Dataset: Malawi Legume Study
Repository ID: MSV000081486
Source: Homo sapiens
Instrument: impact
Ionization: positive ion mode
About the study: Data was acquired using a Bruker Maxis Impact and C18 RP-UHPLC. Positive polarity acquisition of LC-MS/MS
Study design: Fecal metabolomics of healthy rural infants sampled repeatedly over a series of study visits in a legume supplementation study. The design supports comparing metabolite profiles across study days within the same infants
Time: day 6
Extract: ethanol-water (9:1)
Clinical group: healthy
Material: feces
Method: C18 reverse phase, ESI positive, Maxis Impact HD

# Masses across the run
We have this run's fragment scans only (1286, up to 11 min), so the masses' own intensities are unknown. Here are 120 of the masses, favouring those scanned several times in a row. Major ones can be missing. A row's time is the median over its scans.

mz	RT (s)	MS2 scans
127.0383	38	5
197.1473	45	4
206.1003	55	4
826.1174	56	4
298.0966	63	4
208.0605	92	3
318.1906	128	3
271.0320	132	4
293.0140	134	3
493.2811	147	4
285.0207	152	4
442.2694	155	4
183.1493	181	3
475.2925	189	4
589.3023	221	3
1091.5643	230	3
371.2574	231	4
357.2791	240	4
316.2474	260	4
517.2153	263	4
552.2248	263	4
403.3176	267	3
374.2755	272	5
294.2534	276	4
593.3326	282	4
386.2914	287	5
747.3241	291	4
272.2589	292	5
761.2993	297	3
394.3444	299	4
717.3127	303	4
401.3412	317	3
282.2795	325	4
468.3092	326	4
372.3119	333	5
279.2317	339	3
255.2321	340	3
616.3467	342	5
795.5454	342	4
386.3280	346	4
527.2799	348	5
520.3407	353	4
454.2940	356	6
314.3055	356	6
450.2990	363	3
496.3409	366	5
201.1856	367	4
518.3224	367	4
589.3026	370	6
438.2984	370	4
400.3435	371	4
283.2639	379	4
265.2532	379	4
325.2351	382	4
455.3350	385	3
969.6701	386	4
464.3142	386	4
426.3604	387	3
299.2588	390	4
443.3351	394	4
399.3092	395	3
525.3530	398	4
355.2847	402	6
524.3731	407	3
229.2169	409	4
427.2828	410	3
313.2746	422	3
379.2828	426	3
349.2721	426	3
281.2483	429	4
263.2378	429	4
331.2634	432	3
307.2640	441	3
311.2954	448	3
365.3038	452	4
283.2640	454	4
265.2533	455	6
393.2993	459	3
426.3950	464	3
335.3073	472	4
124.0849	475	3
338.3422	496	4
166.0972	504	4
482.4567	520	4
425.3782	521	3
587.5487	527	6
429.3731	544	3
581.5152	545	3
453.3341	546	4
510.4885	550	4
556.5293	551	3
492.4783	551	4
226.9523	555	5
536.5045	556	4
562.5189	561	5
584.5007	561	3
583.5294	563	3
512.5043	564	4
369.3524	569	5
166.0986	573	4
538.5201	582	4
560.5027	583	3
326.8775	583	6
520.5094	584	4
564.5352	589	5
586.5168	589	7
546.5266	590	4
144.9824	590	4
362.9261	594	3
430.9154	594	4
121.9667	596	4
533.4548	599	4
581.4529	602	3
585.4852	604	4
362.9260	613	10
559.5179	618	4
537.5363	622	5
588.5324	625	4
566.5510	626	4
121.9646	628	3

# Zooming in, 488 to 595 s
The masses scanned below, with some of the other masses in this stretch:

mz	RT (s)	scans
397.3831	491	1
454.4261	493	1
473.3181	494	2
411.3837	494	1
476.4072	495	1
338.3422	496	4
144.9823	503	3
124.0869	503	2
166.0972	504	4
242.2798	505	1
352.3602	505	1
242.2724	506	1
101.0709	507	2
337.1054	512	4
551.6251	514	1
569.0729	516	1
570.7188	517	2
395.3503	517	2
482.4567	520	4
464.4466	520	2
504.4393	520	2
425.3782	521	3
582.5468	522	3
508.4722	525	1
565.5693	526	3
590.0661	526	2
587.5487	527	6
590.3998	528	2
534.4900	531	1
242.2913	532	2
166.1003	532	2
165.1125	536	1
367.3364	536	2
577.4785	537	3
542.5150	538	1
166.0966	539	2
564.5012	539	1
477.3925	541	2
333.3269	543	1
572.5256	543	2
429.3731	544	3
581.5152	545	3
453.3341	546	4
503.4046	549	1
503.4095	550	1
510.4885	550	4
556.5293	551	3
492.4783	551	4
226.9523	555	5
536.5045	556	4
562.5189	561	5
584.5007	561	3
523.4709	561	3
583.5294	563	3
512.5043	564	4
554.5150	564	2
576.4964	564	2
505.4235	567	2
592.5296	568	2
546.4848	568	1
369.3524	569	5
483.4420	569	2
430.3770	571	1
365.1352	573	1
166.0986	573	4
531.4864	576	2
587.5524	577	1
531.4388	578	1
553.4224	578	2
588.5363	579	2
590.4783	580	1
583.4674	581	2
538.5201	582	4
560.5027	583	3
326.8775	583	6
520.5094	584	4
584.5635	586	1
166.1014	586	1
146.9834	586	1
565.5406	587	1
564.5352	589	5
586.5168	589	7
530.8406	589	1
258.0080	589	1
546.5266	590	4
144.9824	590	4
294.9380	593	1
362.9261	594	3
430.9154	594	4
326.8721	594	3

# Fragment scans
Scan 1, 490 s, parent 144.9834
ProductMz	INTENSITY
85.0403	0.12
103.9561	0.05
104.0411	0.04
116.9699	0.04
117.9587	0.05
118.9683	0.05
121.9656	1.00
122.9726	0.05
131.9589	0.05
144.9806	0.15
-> Likely inorganic or metal-containing ion. Confidence 0.80.

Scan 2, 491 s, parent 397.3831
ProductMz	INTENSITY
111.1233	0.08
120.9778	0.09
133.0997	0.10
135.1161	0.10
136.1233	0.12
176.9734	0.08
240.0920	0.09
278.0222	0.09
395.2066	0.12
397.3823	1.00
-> The ion is C29H49+. This scan alone may not settle the call.

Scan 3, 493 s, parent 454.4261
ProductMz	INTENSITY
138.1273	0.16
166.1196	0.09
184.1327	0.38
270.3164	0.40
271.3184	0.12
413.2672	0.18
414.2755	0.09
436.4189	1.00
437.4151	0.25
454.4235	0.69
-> The ion is C28H56NO3+. This scan alone may not settle the call.

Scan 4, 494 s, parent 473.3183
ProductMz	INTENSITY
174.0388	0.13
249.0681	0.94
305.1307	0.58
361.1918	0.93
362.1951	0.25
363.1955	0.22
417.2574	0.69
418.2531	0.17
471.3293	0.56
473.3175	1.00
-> Likely formula C29H45O3P ([M+H]+, ion C29H46O3P+). Confidence 0.87. Likely class: Benzene and substituted derivatives.
Annotated peaks: 249.0681: C13H14O3P+; 305.1307: C17H22O3P+; 361.1918: C21H30O3P+; 417.2574: C25H38O3P+ (C4H8 lost); 473.3175: C29H46O3P+ (precursor)
Candidates for C29H45O3P [M+H]+, with the chance of each: CC(C)(C)c1ccc(OP(C)(=O)Oc2ccc(C(C)(C)C)cc2C(C)(C)C)c(C(C)(C)C)c1, p=0.25; bis(2,4-ditert-butylphenyl) methyl phosphite, COP(Oc1ccc(C(C)(C)C)cc1C(C)(C)C)Oc1ccc(C(C)(C)C)cc1C(C)(C)C, p=0.14; Cc1cc(C(C)(C)C)c(OP(O)Oc2ccc(C(C)(C)C)cc2C(C)(C)C)c(C(C)(C)C)c1, p=0.11; something else, p=0.50

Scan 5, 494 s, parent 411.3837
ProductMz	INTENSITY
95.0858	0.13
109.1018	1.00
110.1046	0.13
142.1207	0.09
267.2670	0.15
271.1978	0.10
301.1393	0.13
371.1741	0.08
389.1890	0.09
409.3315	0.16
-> Tentative composition C26H51O3+. Confidence 0.80.
Annotated peaks: 95.0858: C7H11+; 109.1018: C8H13+

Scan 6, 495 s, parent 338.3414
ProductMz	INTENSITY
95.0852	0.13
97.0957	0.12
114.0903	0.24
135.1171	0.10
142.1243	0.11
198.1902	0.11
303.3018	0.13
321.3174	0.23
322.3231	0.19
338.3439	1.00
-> The ion is C22H44NO+.

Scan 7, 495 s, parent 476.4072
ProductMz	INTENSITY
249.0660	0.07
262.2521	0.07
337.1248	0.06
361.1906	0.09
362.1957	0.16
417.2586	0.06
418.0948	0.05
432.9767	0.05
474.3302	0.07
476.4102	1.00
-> The ion is C28H55NNaO3+. Another ion of the same compound would help confirm this.

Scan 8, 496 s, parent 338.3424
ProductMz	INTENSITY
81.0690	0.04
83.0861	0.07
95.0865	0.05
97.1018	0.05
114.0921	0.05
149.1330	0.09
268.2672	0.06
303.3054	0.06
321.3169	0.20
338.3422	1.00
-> Likely formula C22H43NO ([M+H]+, ion C22H44NO+). Confidence 0.74.
Annotated peaks: 83.0861: C6H11+; 95.0865: C7H11+; 97.1018: C7H13+; 114.0921: C6H12NO+; 149.1330: C11H17+; 303.3054: C22H39+ (H2O + NH3 lost); 321.3169: C22H41O+ (NH3 lost); 338.3422: C22H44NO+ (precursor)

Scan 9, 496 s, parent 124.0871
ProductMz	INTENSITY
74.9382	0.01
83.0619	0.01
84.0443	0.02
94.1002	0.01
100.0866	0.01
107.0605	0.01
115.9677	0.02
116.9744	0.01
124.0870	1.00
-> Tentative composition C6H10N3+.

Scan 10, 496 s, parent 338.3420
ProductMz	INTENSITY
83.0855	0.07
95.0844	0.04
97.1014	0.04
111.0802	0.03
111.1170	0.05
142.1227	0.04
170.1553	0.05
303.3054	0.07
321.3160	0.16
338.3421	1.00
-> A weak lead: FA 22:1 amide, C22H43NO, [M+H]+. Confidence 0.50.
Annotated peaks: 83.0855: C6H11+; 97.1014: C7H13+; 111.0802: C7H11O+; 111.1170: C8H15+; 142.1227: C8H16NO+; 303.3054: C22H39+ (H2O + NH3 lost); 321.3160: C22H41O+ (NH3 lost); 338.3421: C22H44NO+ (precursor)

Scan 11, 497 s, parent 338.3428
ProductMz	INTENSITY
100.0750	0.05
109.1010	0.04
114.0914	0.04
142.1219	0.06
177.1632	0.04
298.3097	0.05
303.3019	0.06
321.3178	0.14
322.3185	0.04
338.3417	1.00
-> The ion is C22H44NO+.

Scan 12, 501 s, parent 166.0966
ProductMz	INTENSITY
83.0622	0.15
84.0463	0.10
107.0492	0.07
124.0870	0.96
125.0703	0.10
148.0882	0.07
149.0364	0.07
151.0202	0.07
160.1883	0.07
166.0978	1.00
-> Losses from the precursor: C2H2O to 124.0870. By mass alone: 124.0870 C6H10N3+. No formula scored well. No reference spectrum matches.

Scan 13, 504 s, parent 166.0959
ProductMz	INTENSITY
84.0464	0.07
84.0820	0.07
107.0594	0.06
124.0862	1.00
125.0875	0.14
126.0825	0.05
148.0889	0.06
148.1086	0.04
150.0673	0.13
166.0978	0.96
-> Losses from the precursor: C2H2O to 124.0862. By mass alone: 124.0862 C6H10N3+. No formula scored well. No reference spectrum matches.

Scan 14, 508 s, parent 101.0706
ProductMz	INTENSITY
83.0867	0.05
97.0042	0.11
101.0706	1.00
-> The ion is C4H9N2O+. This scan alone may not settle the call.

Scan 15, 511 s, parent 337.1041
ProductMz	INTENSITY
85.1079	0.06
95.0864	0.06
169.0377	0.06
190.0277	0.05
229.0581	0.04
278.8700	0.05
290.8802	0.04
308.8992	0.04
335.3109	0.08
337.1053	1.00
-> Tentative composition C18H18NaO5+. This scan alone may not settle the call.

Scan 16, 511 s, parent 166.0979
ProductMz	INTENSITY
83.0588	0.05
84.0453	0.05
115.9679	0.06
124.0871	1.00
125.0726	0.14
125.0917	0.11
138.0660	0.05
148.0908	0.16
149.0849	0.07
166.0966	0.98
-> Likely formula C8H11N3O ([M+H]+, ion C8H12N3O+). This scan alone may not settle the call. Confidence 0.88.
Annotated peaks: 84.0453: C4H6NO+ (C4H6N2 lost); 124.0871: C6H10N3+ (C2H2O lost); 138.0660: C6H8N3O+ (C2H4 lost); 166.0966: C8H12N3O+ (precursor)
Candidates for C8H11N3O [M+H]+, with the chance of each: N-(2,4-diaminophenyl)acetamide, CC(=O)Nc1ccc(N)cc1N, p=0.10; something else, p=0.90

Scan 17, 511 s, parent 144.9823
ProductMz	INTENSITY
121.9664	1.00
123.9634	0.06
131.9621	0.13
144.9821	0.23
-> Likely inorganic or metal-containing ion. Confidence 0.80.

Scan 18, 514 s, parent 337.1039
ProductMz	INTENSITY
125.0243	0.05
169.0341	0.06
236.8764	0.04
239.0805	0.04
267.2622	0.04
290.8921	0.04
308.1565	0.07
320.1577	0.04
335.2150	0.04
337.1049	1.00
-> Tentative composition C18H18NaO5+. This scan alone may not settle the call.

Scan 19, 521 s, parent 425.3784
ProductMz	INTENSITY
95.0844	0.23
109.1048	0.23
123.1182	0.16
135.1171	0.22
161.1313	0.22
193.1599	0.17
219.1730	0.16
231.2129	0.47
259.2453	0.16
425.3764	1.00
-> Tentative composition C30H49O+.

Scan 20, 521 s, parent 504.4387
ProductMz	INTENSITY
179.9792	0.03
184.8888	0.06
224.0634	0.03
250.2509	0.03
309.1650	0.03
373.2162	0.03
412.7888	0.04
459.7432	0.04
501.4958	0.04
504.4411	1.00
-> The ion is C30H59NNaO3+. Another ion of the same compound would help confirm this.

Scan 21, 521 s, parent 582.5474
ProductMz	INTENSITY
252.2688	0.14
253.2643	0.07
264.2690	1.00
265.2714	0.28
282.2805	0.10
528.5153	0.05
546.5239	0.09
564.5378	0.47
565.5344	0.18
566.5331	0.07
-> The ion is C36H72NO4+. This scan alone may not settle the call. Confidence 0.97.
Annotated peaks: 252.2688: C17H34N+; 264.2690: C18H34N+; 282.2805: C18H36NO+; 528.5153: C36H66NO+ (3 H2O lost); 546.5239: C36H68NO2+ (2 H2O lost); 564.5378: C36H70NO3+ (H2O lost)

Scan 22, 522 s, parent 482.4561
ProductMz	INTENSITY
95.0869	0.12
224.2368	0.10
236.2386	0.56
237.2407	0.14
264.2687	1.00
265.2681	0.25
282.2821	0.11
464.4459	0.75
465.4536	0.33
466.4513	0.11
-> Tentative composition C30H60NO3+. Another ion of the same compound would help confirm this. Confidence 0.78.
Annotated peaks: 224.2368: C15H30N+; 236.2386: C16H30N+; 264.2687: C18H34N+; 464.4459: C30H58NO2+ (H2O lost)

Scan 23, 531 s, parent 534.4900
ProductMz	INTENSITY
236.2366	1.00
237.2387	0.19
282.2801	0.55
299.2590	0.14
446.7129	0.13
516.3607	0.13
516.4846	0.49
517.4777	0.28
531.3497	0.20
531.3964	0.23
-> A weak lead: Cer 34:3;O2, C34H63NO3, [M+H]+.

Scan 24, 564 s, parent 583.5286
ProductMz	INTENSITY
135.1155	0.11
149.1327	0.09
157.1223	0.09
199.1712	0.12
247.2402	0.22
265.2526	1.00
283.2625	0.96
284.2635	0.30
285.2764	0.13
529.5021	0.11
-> The ion is C36H71O5+. This scan alone may not settle the call. Confidence 0.96.
Annotated peaks: 149.1327: C11H17+; 157.1223: C9H17O2+; 265.2526: C18H33O+; 283.2625: C18H35O2+
Candidates for C36H70O5 [M+H]+, with the chance of each: 12-(12-hydroxyoctadecanoyloxy)octadecanoic acid, CCCCCCC(O)CCCCCCCCCCC(=O)OC(CCCCCC)CCCCCCCCCCC(=O)O, p=0.13; 12-(7-hydroxyoctadecanoyloxy)octadecanoic acid, CCCCCCCCCCCC(O)CCCCCC(=O)OC(CCCCCC)CCCCCCCCCCC(=O)O, p=0.09; 2-(2-hexadecanoyloxyethoxy)ethyl hexadecanoate, CCCCCCCCCCCCCCCC(=O)OCCOCCOC(=O)CCCCCCCCCCCCCCC, p=0.03; something else, p=0.75

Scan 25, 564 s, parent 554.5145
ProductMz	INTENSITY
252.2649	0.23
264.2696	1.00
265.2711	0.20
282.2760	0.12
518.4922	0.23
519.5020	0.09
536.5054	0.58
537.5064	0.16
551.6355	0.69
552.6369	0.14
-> Likely formula C34H67NO4 ([M+H]+, ion C34H68NO4+). This scan alone may not settle the call. Confidence 0.80.
Annotated peaks: 264.2696: C18H34N+; 518.4922: C34H64NO2+ (2 H2O lost); 536.5054: C34H66NO3+ (H2O lost)

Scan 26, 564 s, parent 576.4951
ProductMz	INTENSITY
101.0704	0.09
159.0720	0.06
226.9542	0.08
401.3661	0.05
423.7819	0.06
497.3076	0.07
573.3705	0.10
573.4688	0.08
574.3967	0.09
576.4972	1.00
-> Comes out with scan 25, and the two masses fit one molecule, C34H67NO4, as [M+H]+ there and [M+Na]+ here. That would make the ion C34H67NNaO4+.

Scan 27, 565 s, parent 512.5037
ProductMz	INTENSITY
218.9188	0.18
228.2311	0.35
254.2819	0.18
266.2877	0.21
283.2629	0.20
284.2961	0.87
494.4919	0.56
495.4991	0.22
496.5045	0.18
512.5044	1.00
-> Likely formula C32H65NO3 ([M+H]+, ion C32H66NO3+).

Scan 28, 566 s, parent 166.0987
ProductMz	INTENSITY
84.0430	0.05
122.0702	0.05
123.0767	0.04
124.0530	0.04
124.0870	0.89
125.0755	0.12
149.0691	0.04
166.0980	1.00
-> Likely formula C8H11N3O ([M+H]+, ion C8H12N3O+). This scan alone may not settle the call. Confidence 0.71.
Annotated peaks: 124.0870: C6H10N3+ (C2H2O lost); 166.0980: C8H12N3O+ (precursor)
Candidates for C8H11N3O [M+H]+, with the chance of each: CC(=O)Nc1cnc(C)nc1C (in silico), p=0.05; N-(2,5-dimethylpyrimidin-4-yl)acetamide, CC(=O)Nc1nc(C)ncc1C (in silico), p=0.05; N-(4,6-dimethylpyrimidin-2-yl)acetamide, CC(=O)Nc1nc(C)cc(C)n1, p=0.04; 1-(4,6-dimethyl-1,3,5-triazin-2-yl)propan-2-one, CC(=O)Cc1nc(C)nc(C)n1, p=0.04; something else, p=0.82

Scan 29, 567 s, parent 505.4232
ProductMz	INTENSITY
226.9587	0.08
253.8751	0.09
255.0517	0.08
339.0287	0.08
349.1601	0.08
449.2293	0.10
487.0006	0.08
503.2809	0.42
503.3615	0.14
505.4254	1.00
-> Tentative composition C30H58NaO4+. Another ion of the same compound would help confirm this.

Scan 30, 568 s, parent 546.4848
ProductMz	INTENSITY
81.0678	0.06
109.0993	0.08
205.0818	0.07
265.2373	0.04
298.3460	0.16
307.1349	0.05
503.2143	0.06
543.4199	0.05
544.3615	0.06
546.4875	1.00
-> Tentative composition C33H65NNaO3+. Another ion of the same compound would help confirm this.

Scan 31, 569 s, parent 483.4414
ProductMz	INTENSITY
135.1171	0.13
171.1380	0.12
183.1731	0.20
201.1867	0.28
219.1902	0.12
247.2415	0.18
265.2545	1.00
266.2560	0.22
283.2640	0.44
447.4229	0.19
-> [M+H]+ of C30H58O4; a weak lead is 12-dodecanoyloxyoctadecanoic acid, CCCCCCCCCCCC(=O)OC(CCCCCC)CCCCCCCCCCC(=O)O or something close to it. Confidence 0.51. Likely class: Fatty Acyls.
Annotated peaks: 135.1171: C10H15+; 171.1380: C10H19O2+; 247.2415: C18H31+; 265.2545: C18H33O+; 283.2640: C18H35O2+; 447.4229: C30H55O2+ (2 H2O lost)
Candidates for C30H58O4 [M+H]+, with the chance of each: FAHFA 30:0, CCCCCCCCCCCC(=O)OC(CCCCCCCCC)CCCCCCCC(=O)O, p=0.10; 12-dodecanoyloxyoctadecanoic acid, CCCCCCCCCCCC(=O)OC(CCCCCC)CCCCCCCCCCC(=O)O, p=0.10; 10-dodecanoyloxyoctadecanoic acid, CCCCCCCCCCCC(=O)OC(CCCCCCCC)CCCCCCCCC(=O)O, p=0.04; something else, p=0.76

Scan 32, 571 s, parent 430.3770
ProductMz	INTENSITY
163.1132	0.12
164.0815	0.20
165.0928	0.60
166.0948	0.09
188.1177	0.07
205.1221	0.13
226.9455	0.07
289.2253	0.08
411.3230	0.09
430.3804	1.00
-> Tentative composition C29H49O2+. The selected precursor is its M+1 isotope peak.

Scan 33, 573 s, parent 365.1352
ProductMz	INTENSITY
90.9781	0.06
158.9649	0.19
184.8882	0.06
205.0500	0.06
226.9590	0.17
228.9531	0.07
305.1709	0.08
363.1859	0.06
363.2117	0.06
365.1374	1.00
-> Tentative composition C20H22NaO5+. This scan alone may not settle the call.

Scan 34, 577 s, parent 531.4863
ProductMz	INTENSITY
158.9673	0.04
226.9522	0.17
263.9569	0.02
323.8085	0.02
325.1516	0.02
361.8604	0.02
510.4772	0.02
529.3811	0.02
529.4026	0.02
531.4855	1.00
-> The ion is C32H64N2NaO2+. Another ion of the same compound would help confirm this.

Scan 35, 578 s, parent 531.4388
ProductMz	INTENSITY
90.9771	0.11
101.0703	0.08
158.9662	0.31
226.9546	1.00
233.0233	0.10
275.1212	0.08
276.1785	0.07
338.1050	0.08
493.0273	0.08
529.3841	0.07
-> Tentative composition C32H60NaO4+. Another ion of the same compound would help confirm this.

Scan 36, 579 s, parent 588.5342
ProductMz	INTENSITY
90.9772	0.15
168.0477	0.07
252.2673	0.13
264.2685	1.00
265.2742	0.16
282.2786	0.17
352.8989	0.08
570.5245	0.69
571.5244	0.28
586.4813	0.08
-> The ion is C38H70NO3+. This scan alone may not settle the call. Confidence 0.90.
Annotated peaks: 264.2685: C18H34N+; 282.2786: C18H36NO+; 570.5245: C38H68NO2+ (H2O lost)

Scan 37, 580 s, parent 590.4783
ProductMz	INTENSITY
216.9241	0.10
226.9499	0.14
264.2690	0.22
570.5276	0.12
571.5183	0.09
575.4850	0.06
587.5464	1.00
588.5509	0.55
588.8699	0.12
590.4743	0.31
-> Tentative composition C36H64NO5+. This scan alone may not settle the call. Much of the strong signal is not assigned to this ion.

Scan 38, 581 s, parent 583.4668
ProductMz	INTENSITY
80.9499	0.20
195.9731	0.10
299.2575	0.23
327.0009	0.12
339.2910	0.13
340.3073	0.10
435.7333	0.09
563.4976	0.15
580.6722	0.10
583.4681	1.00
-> Tentative composition C36H64NaO4+. Another ion of the same compound would help confirm this.

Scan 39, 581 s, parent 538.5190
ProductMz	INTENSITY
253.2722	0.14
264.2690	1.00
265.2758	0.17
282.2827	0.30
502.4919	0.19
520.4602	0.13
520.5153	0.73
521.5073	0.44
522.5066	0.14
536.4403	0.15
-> Likely formula C34H67NO3 ([M+H]+, ion C34H68NO3+).

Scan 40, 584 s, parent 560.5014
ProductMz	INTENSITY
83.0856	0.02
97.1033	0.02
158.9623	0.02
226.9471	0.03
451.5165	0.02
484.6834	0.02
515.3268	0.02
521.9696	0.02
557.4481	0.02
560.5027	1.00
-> Comes out with scan 39, and together they fit one molecule, C34H67NO3, as [M+H]+ there and [M+Na]+ here. Going by this scan only: Tentative composition C36H66NO3+. This scan alone may not settle the call.

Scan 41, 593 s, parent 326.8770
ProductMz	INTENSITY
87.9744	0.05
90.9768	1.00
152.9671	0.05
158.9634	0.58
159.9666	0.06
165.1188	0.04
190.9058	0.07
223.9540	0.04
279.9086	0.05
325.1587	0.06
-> Likely inorganic or metal-containing ion. Confidence 0.80.

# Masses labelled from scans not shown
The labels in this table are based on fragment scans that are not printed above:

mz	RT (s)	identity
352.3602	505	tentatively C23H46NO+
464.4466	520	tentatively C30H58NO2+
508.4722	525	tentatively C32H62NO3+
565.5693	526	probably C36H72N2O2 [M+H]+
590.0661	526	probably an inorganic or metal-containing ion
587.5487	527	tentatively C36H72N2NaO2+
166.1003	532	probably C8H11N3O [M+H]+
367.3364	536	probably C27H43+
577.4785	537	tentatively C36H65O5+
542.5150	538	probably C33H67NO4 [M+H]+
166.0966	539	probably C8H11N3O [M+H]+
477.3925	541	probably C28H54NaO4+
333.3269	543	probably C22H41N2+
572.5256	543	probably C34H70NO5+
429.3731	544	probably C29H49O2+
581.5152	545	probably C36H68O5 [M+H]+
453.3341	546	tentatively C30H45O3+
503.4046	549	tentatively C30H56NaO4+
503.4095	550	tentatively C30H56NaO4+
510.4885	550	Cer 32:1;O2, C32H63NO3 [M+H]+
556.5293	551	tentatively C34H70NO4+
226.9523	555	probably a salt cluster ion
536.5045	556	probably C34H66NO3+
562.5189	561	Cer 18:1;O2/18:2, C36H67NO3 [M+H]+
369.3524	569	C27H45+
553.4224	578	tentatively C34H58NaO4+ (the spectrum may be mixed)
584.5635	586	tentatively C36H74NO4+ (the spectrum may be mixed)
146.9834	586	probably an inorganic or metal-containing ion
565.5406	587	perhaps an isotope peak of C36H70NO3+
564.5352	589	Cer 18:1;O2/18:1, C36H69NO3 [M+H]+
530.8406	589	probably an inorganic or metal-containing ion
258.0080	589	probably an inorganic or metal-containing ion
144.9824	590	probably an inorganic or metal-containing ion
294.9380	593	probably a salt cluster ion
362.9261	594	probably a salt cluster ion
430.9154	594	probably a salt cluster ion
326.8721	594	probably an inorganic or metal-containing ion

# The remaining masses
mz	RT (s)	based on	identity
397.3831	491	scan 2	probably C29H49+
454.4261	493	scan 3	probably C28H56NO3+
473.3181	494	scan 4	probably C29H45O3P [M+H]+
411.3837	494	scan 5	tentatively C26H51O3+
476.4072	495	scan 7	probably C28H55NNaO3+
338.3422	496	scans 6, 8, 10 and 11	tentatively FA 22:1 amide, C22H43NO [M+H]+, usually a lab contaminant
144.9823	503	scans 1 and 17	probably an inorganic or metal-containing ion
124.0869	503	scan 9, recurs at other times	tentatively C6H10N3+ (perhaps background, or a peak's tail)
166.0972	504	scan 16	probably C8H11N3O [M+H]+
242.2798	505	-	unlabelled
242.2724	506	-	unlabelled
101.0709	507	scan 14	probably C4H9N2O+
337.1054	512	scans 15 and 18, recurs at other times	tentatively C18H18NaO5+ (perhaps background, or a peak's tail)
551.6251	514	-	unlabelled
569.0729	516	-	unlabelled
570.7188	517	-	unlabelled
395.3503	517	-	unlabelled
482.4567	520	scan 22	tentatively C30H60NO3+
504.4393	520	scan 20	probably C30H59NNaO3+
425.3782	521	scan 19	tentatively C30H49O+
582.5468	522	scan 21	probably C36H72NO4+
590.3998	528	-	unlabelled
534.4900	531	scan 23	tentatively Cer 34:3;O2, C34H63NO3 [M+H]+
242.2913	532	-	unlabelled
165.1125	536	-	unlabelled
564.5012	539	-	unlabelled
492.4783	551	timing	probably [M+H-H2O]+ of the molecule that gives 510.4885 (Cer 32:1;O2)
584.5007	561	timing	probably [M+Na]+ of the molecule that gives 562.5189 (Cer 18:1;O2/18:2)
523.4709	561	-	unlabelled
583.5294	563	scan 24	probably C36H71O5+
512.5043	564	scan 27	probably C32H65NO3 [M+H]+
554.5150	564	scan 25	probably C34H67NO4 [M+H]+
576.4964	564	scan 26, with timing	probably [M+Na]+ of the molecule that gives 554.5150 (C34H67NO4)
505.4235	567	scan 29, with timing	probably [M+Na]+ of the molecule that gives 483.4420 (tentatively 12-dodecanoyloxyoctadecanoic acid or an isomer)
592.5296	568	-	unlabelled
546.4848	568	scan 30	tentatively C33H65NNaO3+
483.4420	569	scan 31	tentatively 12-dodecanoyloxyoctadecanoic acid or an isomer, C30H58O4 [M+H]+
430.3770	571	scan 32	perhaps an isotope peak of C29H49O2+
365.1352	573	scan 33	tentatively C20H22NaO5+
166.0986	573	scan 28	probably C8H11N3O [M+H]+
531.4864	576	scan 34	probably C32H64N2NaO2+
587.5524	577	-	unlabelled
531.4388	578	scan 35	tentatively C32H60NaO4+
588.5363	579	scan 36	probably C38H70NO3+
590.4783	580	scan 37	tentatively C36H64NO5+ (the spectrum may be mixed)
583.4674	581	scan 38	tentatively C36H64NaO4+
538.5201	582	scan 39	probably C34H67NO3 [M+H]+
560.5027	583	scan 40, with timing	tentatively C36H66NO3+, though it may just be [M+Na]+ of the molecule that gives 538.5201 (C34H67NO3)
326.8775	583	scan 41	probably an inorganic or metal-containing ion
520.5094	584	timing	probably [M+H-H2O]+ of the molecule that gives 538.5201 (C34H67NO3)
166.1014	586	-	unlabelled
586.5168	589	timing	probably [M+Na]+ of the molecule that gives 564.5352 (Cer 18:1;O2/18:1)
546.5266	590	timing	probably [M+H-H2O]+ of the molecule that gives 564.5352 (Cer 18:1;O2/18:1)

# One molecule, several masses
- At 550 s, 2 masses probably come from one molecule, Cer 32:1;O2 (C32H63NO3): 510.4885 [M+H]+ and 492.4783 [M+H-H2O]+.
- At 561 s, 2 masses probably come from one molecule, Cer 18:1;O2/18:2 (C36H67NO3): 562.5189 [M+H]+ and 584.5007 [M+Na]+.
- At 564 s, 2 masses probably come from one molecule, C34H67NO4: 554.5150 [M+H]+ and 576.4964 [M+Na]+.
- At 569 s, 2 masses probably come from one molecule, tentatively 12-dodecanoyloxyoctadecanoic acid or an isomer (C30H58O4): 483.4420 [M+H]+ and 505.4235 [M+Na]+.
- At 582 s, 2 masses probably come from one molecule, C34H67NO3: 538.5201 [M+H]+ and 520.5094 [M+H-H2O]+.
- At 589 s, 3 masses probably come from one molecule, Cer 18:1;O2/18:1 (C36H69NO3): 564.5352 [M+H]+, 586.5168 [M+Na]+ and 546.5266 [M+H-H2O]+.